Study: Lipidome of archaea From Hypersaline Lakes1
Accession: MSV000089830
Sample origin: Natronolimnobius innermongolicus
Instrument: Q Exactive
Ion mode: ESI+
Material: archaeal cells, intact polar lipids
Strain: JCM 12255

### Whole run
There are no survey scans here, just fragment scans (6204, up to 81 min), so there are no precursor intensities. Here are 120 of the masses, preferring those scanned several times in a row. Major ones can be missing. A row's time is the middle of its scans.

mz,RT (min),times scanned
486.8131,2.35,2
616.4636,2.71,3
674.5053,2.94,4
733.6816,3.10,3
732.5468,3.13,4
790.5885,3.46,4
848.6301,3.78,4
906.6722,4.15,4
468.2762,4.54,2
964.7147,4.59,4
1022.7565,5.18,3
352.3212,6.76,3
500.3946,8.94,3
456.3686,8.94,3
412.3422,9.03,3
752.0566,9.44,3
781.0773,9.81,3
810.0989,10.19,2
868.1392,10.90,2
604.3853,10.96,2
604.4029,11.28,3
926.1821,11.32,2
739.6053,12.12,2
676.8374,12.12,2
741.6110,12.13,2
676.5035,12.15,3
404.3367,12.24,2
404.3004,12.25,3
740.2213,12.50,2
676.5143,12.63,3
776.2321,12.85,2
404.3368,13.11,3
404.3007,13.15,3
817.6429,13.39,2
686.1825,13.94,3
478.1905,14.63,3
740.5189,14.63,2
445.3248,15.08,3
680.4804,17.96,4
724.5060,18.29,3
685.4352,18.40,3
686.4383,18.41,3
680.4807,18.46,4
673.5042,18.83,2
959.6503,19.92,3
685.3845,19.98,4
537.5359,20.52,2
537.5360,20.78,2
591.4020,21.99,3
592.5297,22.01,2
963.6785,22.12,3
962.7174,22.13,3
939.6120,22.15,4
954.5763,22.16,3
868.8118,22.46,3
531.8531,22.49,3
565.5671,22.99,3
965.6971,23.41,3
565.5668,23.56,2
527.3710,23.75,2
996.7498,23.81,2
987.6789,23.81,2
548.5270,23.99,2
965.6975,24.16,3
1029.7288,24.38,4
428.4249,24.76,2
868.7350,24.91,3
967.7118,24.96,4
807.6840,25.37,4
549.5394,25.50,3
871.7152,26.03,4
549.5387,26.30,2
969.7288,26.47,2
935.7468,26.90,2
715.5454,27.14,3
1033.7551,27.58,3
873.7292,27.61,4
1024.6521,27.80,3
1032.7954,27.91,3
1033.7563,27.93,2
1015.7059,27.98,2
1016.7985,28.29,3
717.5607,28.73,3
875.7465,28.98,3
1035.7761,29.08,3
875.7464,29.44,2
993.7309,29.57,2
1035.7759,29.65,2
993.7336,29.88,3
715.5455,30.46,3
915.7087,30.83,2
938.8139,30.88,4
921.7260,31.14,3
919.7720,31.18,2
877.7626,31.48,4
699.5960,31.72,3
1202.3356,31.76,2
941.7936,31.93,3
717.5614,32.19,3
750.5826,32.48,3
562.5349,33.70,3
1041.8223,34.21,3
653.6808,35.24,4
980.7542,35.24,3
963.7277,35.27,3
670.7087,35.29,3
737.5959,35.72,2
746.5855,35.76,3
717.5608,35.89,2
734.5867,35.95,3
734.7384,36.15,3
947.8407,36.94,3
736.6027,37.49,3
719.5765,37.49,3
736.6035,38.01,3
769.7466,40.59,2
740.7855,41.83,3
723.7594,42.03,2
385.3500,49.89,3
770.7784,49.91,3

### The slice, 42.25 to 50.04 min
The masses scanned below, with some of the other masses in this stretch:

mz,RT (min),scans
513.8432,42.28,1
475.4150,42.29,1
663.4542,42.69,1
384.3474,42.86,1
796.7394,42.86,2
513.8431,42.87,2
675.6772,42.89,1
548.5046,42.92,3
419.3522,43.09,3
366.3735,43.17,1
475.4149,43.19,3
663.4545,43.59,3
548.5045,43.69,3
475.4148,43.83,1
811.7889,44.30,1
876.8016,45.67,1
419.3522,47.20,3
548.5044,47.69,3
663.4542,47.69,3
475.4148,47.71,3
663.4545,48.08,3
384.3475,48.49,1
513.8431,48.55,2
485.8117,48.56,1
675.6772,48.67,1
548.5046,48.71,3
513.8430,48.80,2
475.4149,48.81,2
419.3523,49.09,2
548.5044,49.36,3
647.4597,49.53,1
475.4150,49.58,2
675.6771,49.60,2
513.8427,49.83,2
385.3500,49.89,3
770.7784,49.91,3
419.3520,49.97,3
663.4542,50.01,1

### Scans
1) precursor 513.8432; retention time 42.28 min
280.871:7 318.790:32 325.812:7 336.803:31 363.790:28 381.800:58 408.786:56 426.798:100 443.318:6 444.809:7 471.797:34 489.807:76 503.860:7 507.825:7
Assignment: Reads as inorganic or metal-containing ion.

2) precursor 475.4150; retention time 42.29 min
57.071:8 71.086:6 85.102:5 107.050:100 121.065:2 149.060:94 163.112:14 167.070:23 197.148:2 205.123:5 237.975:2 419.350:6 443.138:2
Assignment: [M+H]+ of C31H54O3; probably octadecyl 3-(3-tert-butyl-4-hydroxyphenyl)propanoate, CCCCCCCCCCCCCCCCCCOC(=O)CCc1ccc(O)c(C(C)(C)C)c1 or a near isomer. Likely class: Fatty Acyls.
Peak assignments: 57.071 C4H9+; 71.086 C5H11+; 85.102 C6H13+; 107.050 C7H7O+; 149.060 C9H9O2+; 163.112 C11H15O+; 167.070 C9H11O3+; 205.123 C13H17O2+

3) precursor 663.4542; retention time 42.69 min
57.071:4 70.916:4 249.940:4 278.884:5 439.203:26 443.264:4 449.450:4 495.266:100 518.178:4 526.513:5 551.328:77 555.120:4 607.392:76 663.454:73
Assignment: Ion formula probably C42H64O4P+. Another ion of the same compound would help confirm this.

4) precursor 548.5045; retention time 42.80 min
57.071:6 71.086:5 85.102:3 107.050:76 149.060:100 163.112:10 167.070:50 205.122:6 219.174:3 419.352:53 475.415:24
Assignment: [M+NH4]+ of C35H62O3; probably Irganox 1076, CCCCCCCCCCCCCCCCCCOC(=O)CCc1cc(C(C)(C)C)c(O)c(C(C)(C)C)c1 or a near isomer. Likely class: Fatty Acyls.
Peak assignments: 57.071 C4H9+; 71.086 C5H11+; 107.050 C7H7O+; 149.060 C9H9O2+; 163.112 C11H15O+; 167.070 C9H11O3+

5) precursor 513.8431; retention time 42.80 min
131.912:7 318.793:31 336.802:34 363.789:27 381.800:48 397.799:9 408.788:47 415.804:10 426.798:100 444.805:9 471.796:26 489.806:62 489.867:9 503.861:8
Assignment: Reads as inorganic or metal-containing ion.

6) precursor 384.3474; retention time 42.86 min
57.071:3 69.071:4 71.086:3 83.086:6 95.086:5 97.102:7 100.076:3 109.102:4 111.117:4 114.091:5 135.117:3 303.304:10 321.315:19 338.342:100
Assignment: Ion formula C23H46NO3+; adduct and structure open.

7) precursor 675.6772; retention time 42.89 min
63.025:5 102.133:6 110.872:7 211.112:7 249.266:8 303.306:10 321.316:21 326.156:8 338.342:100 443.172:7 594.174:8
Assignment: Ion formula C44H87N2O2+; adduct and structure open.

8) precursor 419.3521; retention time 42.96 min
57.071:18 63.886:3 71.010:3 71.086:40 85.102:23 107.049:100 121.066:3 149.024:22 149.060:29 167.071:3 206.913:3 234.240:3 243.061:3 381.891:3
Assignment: C27H47O3+; most likely C27H46O3 as [M+H]+. No structure assigned.
Chance of each structure for C27H46O3 [M+H]+: octadecyl 3-(4-hydroxyphenyl)propanoate, CCCCCCCCCCCCCCCCCCOC(=O)CCc1ccc(O)cc1, p=29%; none of these, p=71%
Peak assignments: 57.071 C4H9+; 71.086 C5H11+; 85.102 C6H13+; 107.049 C7H7O+; 149.060 C9H9O2+

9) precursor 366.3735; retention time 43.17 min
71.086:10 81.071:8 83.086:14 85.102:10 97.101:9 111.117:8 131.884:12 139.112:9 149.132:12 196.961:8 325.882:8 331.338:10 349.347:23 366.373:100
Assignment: Ion formula C24H48NO+; adduct and structure open.
Peak assignments: 71.086 C5H11+; 81.071 C6H9+; 83.086 C6H11+; 85.102 C6H13+; 97.101 C7H13+; 111.117 C8H15+; 139.112 C9H15O+; 149.132 C11H17+; 331.338 C24H43+ (H2O + NH3 lost); 366.373 C24H48NO+ precursor

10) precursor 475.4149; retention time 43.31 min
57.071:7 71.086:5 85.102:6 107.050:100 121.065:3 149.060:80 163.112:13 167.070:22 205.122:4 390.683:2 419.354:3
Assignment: [M+H]+ of C31H54O3; probably octadecyl 3-(3-tert-butyl-4-hydroxyphenyl)propanoate, CCCCCCCCCCCCCCCCCCOC(=O)CCc1ccc(O)c(C(C)(C)C)c1 or a near isomer. Likely class: Fatty Acyls.
Peak assignments: 57.071 C4H9+; 71.086 C5H11+; 85.102 C6H13+; 107.050 C7H7O+; 149.060 C9H9O2+; 163.112 C11H15O+; 167.070 C9H11O3+

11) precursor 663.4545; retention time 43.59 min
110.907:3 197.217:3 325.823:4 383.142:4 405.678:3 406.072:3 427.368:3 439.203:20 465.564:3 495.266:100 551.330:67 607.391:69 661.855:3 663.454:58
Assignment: Likely Tris(2,4-di-tert-butylphenyl)phosphate, CC(C)(C)c1ccc(OP(=O)(Oc2ccc(C(C)(C)C)cc2C(C)(C)C)Oc2ccc(C(C)(C)C)cc2C(C)(C)C)c(C(C)(C)C)c1 (C42H63O4P, [M+H]+).

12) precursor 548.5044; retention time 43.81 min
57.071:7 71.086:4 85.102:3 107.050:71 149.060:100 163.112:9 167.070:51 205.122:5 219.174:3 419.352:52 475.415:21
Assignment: [M+NH4]+ of C35H62O3; probably Irganox 1076, CCCCCCCCCCCCCCCCCCOC(=O)CCc1cc(C(C)(C)C)c(O)c(C(C)(C)C)c1 or a near isomer. Likely class: Fatty Acyls.
Peak assignments: 57.071 C4H9+; 71.086 C5H11+; 107.050 C7H7O+; 149.060 C9H9O2+; 163.112 C11H15O+; 167.070 C9H11O3+; 205.122 C13H17O2+

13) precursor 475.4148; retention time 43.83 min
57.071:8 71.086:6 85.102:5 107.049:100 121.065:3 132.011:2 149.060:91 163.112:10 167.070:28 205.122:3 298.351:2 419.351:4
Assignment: [M+H]+ of C31H54O3; probably octadecyl 3-(3-tert-butyl-4-hydroxyphenyl)propanoate, CCCCCCCCCCCCCCCCCCOC(=O)CCc1ccc(O)c(C(C)(C)C)c1 or a near isomer. Likely class: Fatty Acyls.
Peak assignments: 57.071 C4H9+; 71.086 C5H11+; 85.102 C6H13+; 107.049 C7H7O+; 149.060 C9H9O2+; 163.112 C11H15O+; 167.070 C9H11O3+

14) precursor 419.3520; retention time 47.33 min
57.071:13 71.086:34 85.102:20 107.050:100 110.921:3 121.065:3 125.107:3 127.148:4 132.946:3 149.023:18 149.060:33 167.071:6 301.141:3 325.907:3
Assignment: C27H47O3+; most likely C27H46O3 as [M+H]+. No structure assigned. Likely class: Fatty Acyls.
Chance of each structure for C27H46O3 [M+H]+: octadecyl 3-(4-hydroxyphenyl)propanoate, CCCCCCCCCCCCCCCCCCOC(=O)CCc1ccc(O)cc1, p=29%; none of these, p=71%
Peak assignments: 57.071 C4H9+; 71.086 C5H11+; 85.102 C6H13+; 107.050 C7H7O+; 127.148 C9H19+; 149.060 C9H9O2+; 167.071 C9H11O3+

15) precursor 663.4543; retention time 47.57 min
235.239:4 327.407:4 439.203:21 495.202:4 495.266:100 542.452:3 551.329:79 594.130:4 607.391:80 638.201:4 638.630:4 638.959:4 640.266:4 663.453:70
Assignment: Ion formula C42H64O4P+; adduct and structure open. This scan alone may not settle the call.

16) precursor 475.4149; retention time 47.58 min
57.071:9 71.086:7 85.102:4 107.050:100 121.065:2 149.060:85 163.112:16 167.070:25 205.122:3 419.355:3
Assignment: [M+H]+ of C31H54O3; probably octadecyl 3-(3-tert-butyl-4-hydroxyphenyl)propanoate, CCCCCCCCCCCCCCCCCCOC(=O)CCc1ccc(O)c(C(C)(C)C)c1 or a near isomer. Likely class: Fatty Acyls.
Peak assignments: 57.071 C4H9+; 71.086 C5H11+; 85.102 C6H13+; 107.050 C7H7O+; 149.060 C9H9O2+; 163.112 C11H15O+; 167.070 C9H11O3+

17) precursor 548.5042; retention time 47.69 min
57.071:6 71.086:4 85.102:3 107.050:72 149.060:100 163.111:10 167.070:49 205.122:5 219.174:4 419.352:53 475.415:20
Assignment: [M+NH4]+ of C35H62O3; probably Irganox 1076, CCCCCCCCCCCCCCCCCCOC(=O)CCc1cc(C(C)(C)C)c(O)c(C(C)(C)C)c1 or a near isomer. Likely class: Fatty Acyls.
Peak assignments: 57.071 C4H9+; 71.086 C5H11+; 107.050 C7H7O+; 149.060 C9H9O2+; 167.070 C9H11O3+; 205.122 C13H17O2+

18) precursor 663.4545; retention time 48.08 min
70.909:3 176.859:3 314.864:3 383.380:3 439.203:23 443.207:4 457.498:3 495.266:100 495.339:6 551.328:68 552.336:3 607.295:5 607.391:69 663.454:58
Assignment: Ion formula probably C42H64O4P+. The call may need more than this one scan.

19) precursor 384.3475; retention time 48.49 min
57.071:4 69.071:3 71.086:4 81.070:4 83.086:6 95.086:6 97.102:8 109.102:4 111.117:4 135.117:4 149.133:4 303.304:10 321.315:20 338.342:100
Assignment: Ion formula C23H46NO3+; adduct and structure open.

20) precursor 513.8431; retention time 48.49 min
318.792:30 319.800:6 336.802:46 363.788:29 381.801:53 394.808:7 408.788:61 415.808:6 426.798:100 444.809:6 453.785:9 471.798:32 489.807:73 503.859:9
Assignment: Reads as inorganic or metal-containing ion.

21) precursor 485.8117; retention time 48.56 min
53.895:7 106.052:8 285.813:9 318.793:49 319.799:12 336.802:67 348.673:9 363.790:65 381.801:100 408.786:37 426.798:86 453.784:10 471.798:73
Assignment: Reads as inorganic or metal-containing ion.

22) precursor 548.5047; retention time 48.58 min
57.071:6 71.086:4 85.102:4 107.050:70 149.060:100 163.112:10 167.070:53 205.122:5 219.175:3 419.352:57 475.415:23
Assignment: [M+NH4]+ of C35H62O3; probably Irganox 1076, CCCCCCCCCCCCCCCCCCOC(=O)CCc1cc(C(C)(C)C)c(O)c(C(C)(C)C)c1 or a near isomer. Likely class: Fatty Acyls.
Peak assignments: 57.071 C4H9+; 71.086 C5H11+; 107.050 C7H7O+; 149.060 C9H9O2+; 163.112 C11H15O+; 167.070 C9H11O3+

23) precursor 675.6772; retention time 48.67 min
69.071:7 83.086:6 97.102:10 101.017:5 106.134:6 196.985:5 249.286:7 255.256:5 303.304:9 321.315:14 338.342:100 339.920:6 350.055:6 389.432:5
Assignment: Ion formula probably C44H87N2O2+. The call may need more than this one scan.

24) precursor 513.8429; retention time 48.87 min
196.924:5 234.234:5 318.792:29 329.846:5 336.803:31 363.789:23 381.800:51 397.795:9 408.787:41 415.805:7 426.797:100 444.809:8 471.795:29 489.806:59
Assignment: Reads as inorganic or metal-containing ion.

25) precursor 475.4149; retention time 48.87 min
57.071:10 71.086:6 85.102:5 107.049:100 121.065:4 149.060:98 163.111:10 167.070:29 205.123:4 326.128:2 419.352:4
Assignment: [M+H]+ of C31H54O3; probably octadecyl 3-(3-tert-butyl-4-hydroxyphenyl)propanoate, CCCCCCCCCCCCCCCCCCOC(=O)CCc1ccc(O)c(C(C)(C)C)c1 or a near isomer. Likely class: Fatty Acyls.
Peak assignments: 57.071 C4H9+; 71.086 C5H11+; 85.102 C6H13+; 107.049 C7H7O+; 121.065 C8H9O+; 149.060 C9H9O2+; 167.070 C9H11O3+; 205.123 C13H17O2+

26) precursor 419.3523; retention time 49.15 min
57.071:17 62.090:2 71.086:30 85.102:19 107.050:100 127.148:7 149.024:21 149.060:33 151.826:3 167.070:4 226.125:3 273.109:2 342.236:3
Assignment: C27H47O3+; most likely C27H46O3 as [M+H]+. No structure assigned. Likely class: Fatty Acyls.
Chance of each structure for C27H46O3 [M+H]+: octadecyl 3-(4-hydroxyphenyl)propanoate, CCCCCCCCCCCCCCCCCCOC(=O)CCc1ccc(O)cc1, p=29%; none of these, p=71%
Peak assignments: 57.071 C4H9+; 71.086 C5H11+; 85.102 C6H13+; 107.050 C7H7O+; 127.148 C9H19+; 149.060 C9H9O2+

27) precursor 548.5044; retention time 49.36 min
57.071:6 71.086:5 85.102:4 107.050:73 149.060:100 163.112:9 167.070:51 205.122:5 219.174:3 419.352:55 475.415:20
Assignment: [M+NH4]+ of C35H62O3; probably Irganox 1076, CCCCCCCCCCCCCCCCCCOC(=O)CCc1cc(C(C)(C)C)c(O)c(C(C)(C)C)c1 or a near isomer. Likely class: Fatty Acyls.
Peak assignments: 57.071 C4H9+; 71.086 C5H11+; 107.050 C7H7O+; 149.060 C9H9O2+; 163.112 C11H15O+; 167.070 C9H11O3+; 205.122 C13H17O2+

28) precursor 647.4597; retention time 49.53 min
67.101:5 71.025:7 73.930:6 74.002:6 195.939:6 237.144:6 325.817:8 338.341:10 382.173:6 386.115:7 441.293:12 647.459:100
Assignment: Likely Irgafos 168, CC(C)(C)c1ccc(OP(Oc2ccc(C(C)(C)C)cc2C(C)(C)C)Oc2ccc(C(C)(C)C)cc2C(C)(C)C)c(C(C)(C)C)c1 (C42H63O3P, [M+H]+).

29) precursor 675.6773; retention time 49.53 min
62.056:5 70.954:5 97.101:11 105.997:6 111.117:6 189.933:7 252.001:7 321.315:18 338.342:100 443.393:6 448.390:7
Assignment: Ion formula C44H87N2O2+; adduct and structure open. This scan alone may not settle the call.

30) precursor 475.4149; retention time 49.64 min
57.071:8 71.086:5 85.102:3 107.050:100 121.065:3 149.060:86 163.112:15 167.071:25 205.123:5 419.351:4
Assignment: [M+H]+ of C31H54O3; probably octadecyl 3-(3-tert-butyl-4-hydroxyphenyl)propanoate, CCCCCCCCCCCCCCCCCCOC(=O)CCc1ccc(O)c(C(C)(C)C)c1 or a near isomer.
Peak assignments: 57.071 C4H9+; 71.086 C5H11+; 107.050 C7H7O+; 149.060 C9H9O2+; 163.112 C11H15O+; 167.071 C9H11O3+; 205.123 C13H17O2+

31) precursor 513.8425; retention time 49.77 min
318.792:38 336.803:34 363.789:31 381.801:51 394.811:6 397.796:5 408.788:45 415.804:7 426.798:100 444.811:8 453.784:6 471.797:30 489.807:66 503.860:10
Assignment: Reads as inorganic or metal-containing ion.

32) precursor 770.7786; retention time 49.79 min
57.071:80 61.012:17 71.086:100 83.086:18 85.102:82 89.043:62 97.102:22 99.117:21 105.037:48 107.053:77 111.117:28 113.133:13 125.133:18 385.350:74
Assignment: Fragments with one fitting formula: 125.133 C9H17+, 113.133 C8H17+, 111.117 C8H15+, 99.117 C7H15+, 97.102 C7H13+, 85.102 C6H13+, 83.086 C6H11+, 71.086 C5H11+.

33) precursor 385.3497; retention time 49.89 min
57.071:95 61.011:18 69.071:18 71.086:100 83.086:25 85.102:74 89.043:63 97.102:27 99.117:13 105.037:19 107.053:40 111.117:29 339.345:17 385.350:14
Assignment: Neutral losses: CH2O2 to 339.345. Fragments with one fitting formula: 111.117 C8H15+, 99.117 C7H15+, 97.102 C7H13+, 85.102 C6H13+, 83.086 C6H11+, 71.086 C5H11+, 69.071 C5H9+.

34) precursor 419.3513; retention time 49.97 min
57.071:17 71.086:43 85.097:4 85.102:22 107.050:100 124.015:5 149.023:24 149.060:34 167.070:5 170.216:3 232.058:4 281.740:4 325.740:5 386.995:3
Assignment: C27H47O3+; most likely C27H46O3 as [M+H]+. No structure assigned. Likely class: Fatty Acyls.
Chance of each structure for C27H46O3 [M+H]+: octadecyl 3-(4-hydroxyphenyl)propanoate, CCCCCCCCCCCCCCCCCCOC(=O)CCc1ccc(O)cc1, p=29%; none of these, p=71%
Peak assignments: 57.071 C4H9+; 71.086 C5H11+; 85.102 C6H13+; 107.050 C7H7O+; 149.060 C9H9O2+; 167.070 C9H11O3+

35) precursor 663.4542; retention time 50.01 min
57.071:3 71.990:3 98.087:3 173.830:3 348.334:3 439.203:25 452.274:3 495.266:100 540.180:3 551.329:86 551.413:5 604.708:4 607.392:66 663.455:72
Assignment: Likely Tris(2,4-di-tert-butylphenyl)phosphate, CC(C)(C)c1ccc(OP(=O)(Oc2ccc(C(C)(C)C)cc2C(C)(C)C)Oc2ccc(C(C)(C)C)cc2C(C)(C)C)c(C(C)(C)C)c1 (C42H63O4P, [M+H]+).

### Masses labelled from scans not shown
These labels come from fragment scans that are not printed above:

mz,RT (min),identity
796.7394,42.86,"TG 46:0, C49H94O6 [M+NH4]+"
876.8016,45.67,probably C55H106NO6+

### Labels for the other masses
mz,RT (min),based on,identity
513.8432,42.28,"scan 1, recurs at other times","probably an inorganic or metal-containing ion (perhaps background, or a peak's tail)"
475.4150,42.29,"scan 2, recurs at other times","likely octadecyl 3-(3-tert-butyl-4-hydroxyphenyl)propanoate or an isomer, C31H54O3 [M+H]+, usually a lab contaminant (perhaps background, or a peak's tail)"
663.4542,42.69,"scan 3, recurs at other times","tentatively C42H64O4P+ (perhaps background, or a peak's tail)"
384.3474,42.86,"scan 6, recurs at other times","probably C23H46NO3+ (perhaps background, or a peak's tail)"
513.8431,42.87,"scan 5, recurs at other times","probably an inorganic or metal-containing ion (perhaps background, or a peak's tail)"
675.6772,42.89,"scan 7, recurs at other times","probably C44H87N2O2+ (perhaps background, or a peak's tail)"
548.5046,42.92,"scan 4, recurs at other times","likely Irganox 1076 or an isomer, C35H62O3 [M+NH4]+, usually a lab contaminant (perhaps background, or a peak's tail)"
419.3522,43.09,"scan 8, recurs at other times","probably C27H46O3 [M+H]+ (perhaps background, or a peak's tail)"
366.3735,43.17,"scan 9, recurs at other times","C24H48NO+ (perhaps background, or a peak's tail)"
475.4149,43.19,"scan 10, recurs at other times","likely octadecyl 3-(3-tert-butyl-4-hydroxyphenyl)propanoate or an isomer, C31H54O3 [M+H]+, usually a lab contaminant (perhaps background, or a peak's tail)"
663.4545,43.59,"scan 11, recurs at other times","likely Tris(2,4-di-tert-butylphenyl)phosphate, C42H63O4P [M+H]+, usually a lab contaminant (perhaps background, or a peak's tail)"
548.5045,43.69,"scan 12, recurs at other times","likely Irganox 1076 or an isomer, C35H62O3 [M+NH4]+, usually a lab contaminant (perhaps background, or a peak's tail)"
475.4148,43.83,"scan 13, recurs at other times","likely octadecyl 3-(3-tert-butyl-4-hydroxyphenyl)propanoate or an isomer, C31H54O3 [M+H]+, usually a lab contaminant (perhaps background, or a peak's tail)"
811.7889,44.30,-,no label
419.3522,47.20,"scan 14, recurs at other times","probably C27H46O3 [M+H]+ (perhaps background, or a peak's tail)"
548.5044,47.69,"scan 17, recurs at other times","likely Irganox 1076 or an isomer, C35H62O3 [M+NH4]+, usually a lab contaminant (perhaps background, or a peak's tail)"
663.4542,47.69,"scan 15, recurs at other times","probably C42H64O4P+ (perhaps background, or a peak's tail)"
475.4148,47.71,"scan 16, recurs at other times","likely octadecyl 3-(3-tert-butyl-4-hydroxyphenyl)propanoate or an isomer, C31H54O3 [M+H]+, usually a lab contaminant (perhaps background, or a peak's tail)"
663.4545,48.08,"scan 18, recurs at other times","tentatively C42H64O4P+ (perhaps background, or a peak's tail)"
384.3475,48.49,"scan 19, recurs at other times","probably C23H46NO3+ (perhaps background, or a peak's tail)"
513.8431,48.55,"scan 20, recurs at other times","probably an inorganic or metal-containing ion (perhaps background, or a peak's tail)"
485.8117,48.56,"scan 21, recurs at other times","probably an inorganic or metal-containing ion (perhaps background, or a peak's tail)"
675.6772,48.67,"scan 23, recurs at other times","tentatively C44H87N2O2+ (perhaps background, or a peak's tail)"
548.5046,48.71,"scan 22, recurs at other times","likely Irganox 1076 or an isomer, C35H62O3 [M+NH4]+, usually a lab contaminant (perhaps background, or a peak's tail)"
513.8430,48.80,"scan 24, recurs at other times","probably an inorganic or metal-containing ion (perhaps background, or a peak's tail)"
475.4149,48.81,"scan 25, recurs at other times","likely octadecyl 3-(3-tert-butyl-4-hydroxyphenyl)propanoate or an isomer, C31H54O3 [M+H]+, usually a lab contaminant (perhaps background, or a peak's tail)"
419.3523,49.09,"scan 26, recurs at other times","probably C27H46O3 [M+H]+ (perhaps background, or a peak's tail)"
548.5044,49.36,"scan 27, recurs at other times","likely Irganox 1076 or an isomer, C35H62O3 [M+NH4]+, usually a lab contaminant (perhaps background, or a peak's tail)"
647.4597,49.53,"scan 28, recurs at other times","likely Irgafos 168, C42H63O3P [M+H]+, usually a lab contaminant (perhaps background, or a peak's tail)"
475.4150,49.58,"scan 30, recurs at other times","likely octadecyl 3-(3-tert-butyl-4-hydroxyphenyl)propanoate or an isomer, C31H54O3 [M+H]+, usually a lab contaminant (perhaps background, or a peak's tail)"
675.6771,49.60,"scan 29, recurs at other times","probably C44H87N2O2+ (perhaps background, or a peak's tail)"
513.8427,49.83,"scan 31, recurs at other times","probably an inorganic or metal-containing ion (perhaps background, or a peak's tail)"
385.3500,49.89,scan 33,no label
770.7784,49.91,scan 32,no label
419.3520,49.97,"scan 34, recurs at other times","probably C27H46O3 [M+H]+ (perhaps background, or a peak's tail)"
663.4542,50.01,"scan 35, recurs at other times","likely Tris(2,4-di-tert-butylphenyl)phosphate, C42H63O4P [M+H]+, usually a lab contaminant (perhaps background, or a peak's tail)"